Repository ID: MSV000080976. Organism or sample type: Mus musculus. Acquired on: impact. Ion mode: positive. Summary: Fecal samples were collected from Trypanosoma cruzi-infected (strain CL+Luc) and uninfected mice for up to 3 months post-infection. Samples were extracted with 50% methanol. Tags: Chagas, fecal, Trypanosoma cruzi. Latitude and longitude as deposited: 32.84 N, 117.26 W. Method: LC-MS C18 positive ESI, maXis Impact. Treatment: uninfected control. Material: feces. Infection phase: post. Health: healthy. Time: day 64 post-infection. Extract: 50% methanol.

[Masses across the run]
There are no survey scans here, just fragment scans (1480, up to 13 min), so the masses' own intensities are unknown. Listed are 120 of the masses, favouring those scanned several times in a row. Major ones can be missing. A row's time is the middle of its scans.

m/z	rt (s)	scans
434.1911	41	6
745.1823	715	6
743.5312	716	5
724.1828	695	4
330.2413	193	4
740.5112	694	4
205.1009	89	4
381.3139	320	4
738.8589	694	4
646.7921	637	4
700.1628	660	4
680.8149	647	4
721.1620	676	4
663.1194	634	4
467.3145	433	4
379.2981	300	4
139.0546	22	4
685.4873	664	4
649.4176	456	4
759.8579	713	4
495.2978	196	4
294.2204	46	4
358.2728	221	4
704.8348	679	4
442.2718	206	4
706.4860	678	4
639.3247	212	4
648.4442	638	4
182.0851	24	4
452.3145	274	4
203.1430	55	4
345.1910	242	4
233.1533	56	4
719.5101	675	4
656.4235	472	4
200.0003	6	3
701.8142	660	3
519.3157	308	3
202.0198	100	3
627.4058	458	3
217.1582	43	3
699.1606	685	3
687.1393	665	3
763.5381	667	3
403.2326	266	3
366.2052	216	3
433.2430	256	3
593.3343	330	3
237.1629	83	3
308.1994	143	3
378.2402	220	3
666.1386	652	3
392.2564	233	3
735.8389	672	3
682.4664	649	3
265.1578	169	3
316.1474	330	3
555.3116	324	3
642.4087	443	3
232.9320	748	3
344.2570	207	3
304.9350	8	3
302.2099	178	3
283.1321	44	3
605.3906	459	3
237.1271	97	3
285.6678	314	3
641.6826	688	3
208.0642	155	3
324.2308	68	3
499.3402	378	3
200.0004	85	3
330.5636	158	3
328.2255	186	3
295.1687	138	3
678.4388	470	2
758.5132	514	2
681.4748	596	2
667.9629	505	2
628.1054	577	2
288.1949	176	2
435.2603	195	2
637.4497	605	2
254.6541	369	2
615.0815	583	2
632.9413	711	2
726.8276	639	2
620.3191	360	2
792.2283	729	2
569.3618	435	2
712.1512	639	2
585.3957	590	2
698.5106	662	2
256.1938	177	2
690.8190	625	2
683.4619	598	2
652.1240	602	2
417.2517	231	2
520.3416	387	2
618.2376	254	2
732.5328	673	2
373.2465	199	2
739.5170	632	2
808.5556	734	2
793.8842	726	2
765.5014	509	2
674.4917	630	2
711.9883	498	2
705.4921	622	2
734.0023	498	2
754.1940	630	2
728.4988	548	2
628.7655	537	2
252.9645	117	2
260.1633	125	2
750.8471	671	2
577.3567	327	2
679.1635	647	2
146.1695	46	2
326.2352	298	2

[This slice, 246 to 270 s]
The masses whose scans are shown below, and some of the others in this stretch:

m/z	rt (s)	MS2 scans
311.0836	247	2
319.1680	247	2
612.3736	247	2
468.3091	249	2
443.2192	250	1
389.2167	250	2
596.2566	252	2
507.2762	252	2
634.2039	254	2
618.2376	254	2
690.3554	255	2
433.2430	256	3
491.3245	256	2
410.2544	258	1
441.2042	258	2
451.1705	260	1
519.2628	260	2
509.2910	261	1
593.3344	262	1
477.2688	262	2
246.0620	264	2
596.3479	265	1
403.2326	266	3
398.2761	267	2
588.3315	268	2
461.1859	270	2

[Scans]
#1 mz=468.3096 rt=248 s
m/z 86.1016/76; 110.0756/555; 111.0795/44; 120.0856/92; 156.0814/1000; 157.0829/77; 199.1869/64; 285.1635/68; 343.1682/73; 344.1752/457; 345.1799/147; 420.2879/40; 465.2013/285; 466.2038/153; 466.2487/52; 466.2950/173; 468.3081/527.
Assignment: Best ion formula, uncertain: C24H42N3O6+. A better scan would help confirm this.

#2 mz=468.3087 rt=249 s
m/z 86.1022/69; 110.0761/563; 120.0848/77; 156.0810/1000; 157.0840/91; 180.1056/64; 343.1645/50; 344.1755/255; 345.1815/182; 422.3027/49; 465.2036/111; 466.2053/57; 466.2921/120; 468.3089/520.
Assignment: Best ion formula, uncertain: C24H42N3O6+. A better scan would help confirm this.

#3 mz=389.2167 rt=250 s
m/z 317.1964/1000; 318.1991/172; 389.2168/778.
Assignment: Ion C17H34NaO8+, likely [M+Na]+ of C17H34O8; structure open. A better scan would help confirm this. (p = 0.76).
Structure candidates for C17H34O8 [M+Na]+, most likely first:
CCCCOCCOCCOCCOCCOCCOCCC(=O)O, p=0.23
other, p=0.77

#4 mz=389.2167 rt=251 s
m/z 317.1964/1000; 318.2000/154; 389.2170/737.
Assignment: Best ion formula, uncertain: C17H34NaO8+. (p = 0.80).
Structure candidates for C17H34O8 [M+Na]+, most likely first:
CCCCOCCOCCOCCOCCOCCOCCC(=O)O, p=0.37
other, p=0.63

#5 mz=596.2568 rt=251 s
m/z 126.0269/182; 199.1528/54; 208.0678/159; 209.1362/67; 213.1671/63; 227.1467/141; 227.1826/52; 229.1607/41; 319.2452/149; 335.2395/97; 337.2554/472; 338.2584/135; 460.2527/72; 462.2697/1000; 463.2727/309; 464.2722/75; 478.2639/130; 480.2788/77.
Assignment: Tentatively 3-Sulfocholyltaurine, CC(CCC(=O)NCCS(=O)(=O)O)C1CCC2C3C(O)CC4CC(OS(=O)(=O)O)CCC4(C)C3CC(O)C12C or a related isomer (C26H45NO10S2, [M+H]+). (p = 0.52). Likely class: Steroids and steroid derivatives.
Structure candidates for C26H45NO10S2 [M+H]+, most likely first:
3-Sulfocholyltaurine, CC(CCC(=O)NCCS(=O)(=O)O)C1CCC2C3C(O)CC4CC(OS(=O)(=O)O)CCC4(C)C3CC(O)C12C, p=0.40
CC(CCC(=O)NCCS(=O)(=O)O)C1CCC2C3C(OS(=O)(=O)O)CC4CC(O)CCC4(C)C3CC(O)C12C, p=0.13
CC(CCC(=O)NCCS(=O)(=O)O)C1CCC2C3C(OS(=O)(=O)O)C(O)C4CC(O)CCC4(C)C3CCC12C, p=0.06
other, p=0.41

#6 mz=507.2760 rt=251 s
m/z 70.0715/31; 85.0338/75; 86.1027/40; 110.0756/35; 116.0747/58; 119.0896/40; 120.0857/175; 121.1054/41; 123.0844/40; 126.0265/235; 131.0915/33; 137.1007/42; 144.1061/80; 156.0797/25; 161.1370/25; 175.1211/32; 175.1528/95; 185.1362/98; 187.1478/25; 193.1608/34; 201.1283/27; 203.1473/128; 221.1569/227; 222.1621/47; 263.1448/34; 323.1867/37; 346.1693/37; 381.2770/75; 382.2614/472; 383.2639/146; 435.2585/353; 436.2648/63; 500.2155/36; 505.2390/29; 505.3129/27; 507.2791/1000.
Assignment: Assigned ions: 435.2585 C20H39N2O6S+, 203.1473 C11H23OS+, 185.1362 C11H21S+, 120.0857 C5H14NS+. Best ion formula, uncertain: C23H43N2O8S+. (p = 0.51)

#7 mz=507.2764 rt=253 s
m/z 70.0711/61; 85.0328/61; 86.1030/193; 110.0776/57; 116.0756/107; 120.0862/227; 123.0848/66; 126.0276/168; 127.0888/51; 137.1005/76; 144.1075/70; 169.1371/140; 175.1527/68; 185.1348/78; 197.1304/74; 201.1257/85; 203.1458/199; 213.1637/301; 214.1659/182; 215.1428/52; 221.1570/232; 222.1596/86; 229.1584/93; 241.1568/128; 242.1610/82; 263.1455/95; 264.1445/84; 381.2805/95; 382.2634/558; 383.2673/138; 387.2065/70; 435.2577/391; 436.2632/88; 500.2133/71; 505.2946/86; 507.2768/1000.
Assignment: No formula scored well. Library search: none.

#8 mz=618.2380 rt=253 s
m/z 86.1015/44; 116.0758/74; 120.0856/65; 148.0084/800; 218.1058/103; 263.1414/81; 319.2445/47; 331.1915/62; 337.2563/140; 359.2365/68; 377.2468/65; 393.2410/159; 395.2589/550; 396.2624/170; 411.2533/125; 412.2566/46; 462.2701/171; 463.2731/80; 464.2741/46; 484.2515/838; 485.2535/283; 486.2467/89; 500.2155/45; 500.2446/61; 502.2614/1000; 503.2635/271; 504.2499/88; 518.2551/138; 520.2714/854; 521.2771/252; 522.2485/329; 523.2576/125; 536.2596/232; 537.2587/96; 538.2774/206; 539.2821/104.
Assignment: Elutes with scan 5, and together they fit one molecule, C26H45NO10S2, as [M+H]+ there and [M+Na]+ here. That would make the ion C26H45NNaO10S2+.
Structure candidates for C26H45NO10S2 [M+Na]+, most likely first:
3-Sulfocholyltaurine, CC(CCC(=O)NCCS(=O)(=O)O)C1CCC2C3C(O)CC4CC(OS(=O)(=O)O)CCC4(C)C3CC(O)C12C, p=0.20
other, p=0.80

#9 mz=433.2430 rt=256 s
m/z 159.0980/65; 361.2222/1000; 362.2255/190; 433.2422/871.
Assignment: Ion C19H38NaO9+, likely [M+Na]+ of C19H38O9; structure open. (p = 0.70).
Structure candidates for C19H38O9 [M+Na]+, most likely first:
CCCCOCCOCCOCCOCCOCCOCCOCCC(=O)O, p=0.23
other, p=0.77

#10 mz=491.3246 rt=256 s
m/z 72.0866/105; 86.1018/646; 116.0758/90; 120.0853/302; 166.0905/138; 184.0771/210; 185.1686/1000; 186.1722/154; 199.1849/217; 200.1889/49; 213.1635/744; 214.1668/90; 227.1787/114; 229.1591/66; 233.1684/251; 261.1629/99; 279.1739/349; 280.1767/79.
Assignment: Ion C26H43N4O5+, likely [M+H]+ of C26H42N4O5; structure open.

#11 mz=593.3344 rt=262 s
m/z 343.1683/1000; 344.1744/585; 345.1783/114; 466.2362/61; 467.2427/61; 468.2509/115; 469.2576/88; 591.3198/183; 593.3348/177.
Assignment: Peaks explained: 469.2576 C28H37O6+, 468.2509 C26H34N3O5+. Ion C33H45N4O6+, likely [M+H]+ of C33H44N4O6; structure open. (p = 0.88).
Structure candidates for C33H44N4O6 [M+H]+, most likely first:
CCC1=C(C)C(=O)NC1CC1=NC(=Cc2[nH]c(CC3NC(=O)C(CC)C3C)c(C)c2CCC(=O)O)C(CCC(=O)O)=C1C (in silico), p=0.12
CCC=C(C)C(Cc1[nH]c(C=C2N=C(CC3NC(=O)C(C)=C3CC)C(C)=C2CCC(=O)O)c(CCC(=O)O)c1C)NC=O, p=0.04
other, p=0.84

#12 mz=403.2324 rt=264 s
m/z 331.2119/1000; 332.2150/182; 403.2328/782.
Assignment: Ion C18H36NaO8+, likely [M+Na]+ of C18H36O8; structure open. (p = 0.85)

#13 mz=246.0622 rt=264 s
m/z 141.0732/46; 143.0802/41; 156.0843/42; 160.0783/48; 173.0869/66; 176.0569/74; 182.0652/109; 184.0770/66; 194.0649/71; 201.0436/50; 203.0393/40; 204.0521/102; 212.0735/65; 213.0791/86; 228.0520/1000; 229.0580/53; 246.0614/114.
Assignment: Mass differences fit H2O to 228.0520, C2H2O to 204.0521. Ranked ion formulas (unconfirmed): C10H13FNO3S+ 0.18. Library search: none.

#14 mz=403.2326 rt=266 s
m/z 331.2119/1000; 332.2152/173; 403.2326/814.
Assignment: Ion C18H36NaO8+, likely [M+Na]+ of C18H36O8; structure open. (p = 0.85)

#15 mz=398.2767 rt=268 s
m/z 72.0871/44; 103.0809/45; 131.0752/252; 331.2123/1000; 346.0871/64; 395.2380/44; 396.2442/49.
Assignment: Appears at about the same time as scan 12, and the two masses fit one molecule, C18H36O8, as [M+Na]+ there and [M+NH4]+ here. That would make the ion C18H40NO8+.

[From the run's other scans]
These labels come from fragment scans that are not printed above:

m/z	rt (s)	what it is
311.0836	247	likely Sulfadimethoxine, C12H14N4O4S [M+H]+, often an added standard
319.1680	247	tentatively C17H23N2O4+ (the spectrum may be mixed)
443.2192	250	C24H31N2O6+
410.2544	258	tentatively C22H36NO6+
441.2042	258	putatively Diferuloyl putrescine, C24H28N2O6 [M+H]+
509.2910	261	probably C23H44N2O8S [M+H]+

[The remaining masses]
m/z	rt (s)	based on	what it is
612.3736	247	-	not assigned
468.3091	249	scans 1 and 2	tentatively C24H42N3O6+
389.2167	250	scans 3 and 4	probably C17H34O8 [M+Na]+
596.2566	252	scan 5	tentatively 3-Sulfocholyltaurine or an isomer, C26H45NO10S2 [M+H]+
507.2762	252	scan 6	tentatively C23H43N2O8S+
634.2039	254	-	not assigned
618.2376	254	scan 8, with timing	probably [M+Na]+ of the molecule that gives 596.2566 (tentatively 3-Sulfocholyltaurine or an isomer)
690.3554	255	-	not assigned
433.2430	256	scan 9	probably C19H38O9 [M+Na]+
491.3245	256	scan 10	probably C26H42N4O5 [M+H]+
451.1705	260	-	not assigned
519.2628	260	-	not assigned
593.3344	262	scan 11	probably C33H44N4O6 [M+H]+
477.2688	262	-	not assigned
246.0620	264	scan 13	not assigned
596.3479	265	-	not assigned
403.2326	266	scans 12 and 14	probably C18H36O8 [M+Na]+
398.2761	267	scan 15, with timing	probably [M+NH4]+ of the molecule that gives 403.2326 (C18H36O8)
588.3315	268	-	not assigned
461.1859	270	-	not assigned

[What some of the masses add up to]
- At 252 s, 2 masses probably come from one molecule, tentatively 3-Sulfocholyltaurine or an isomer (C26H45NO10S2): 596.2566 [M+H]+ and 618.2376 [M+Na]+.
- At 266 s, 2 masses probably come from one molecule, C18H36O8: 403.2326 [M+Na]+ and 398.2761 [M+NH4]+.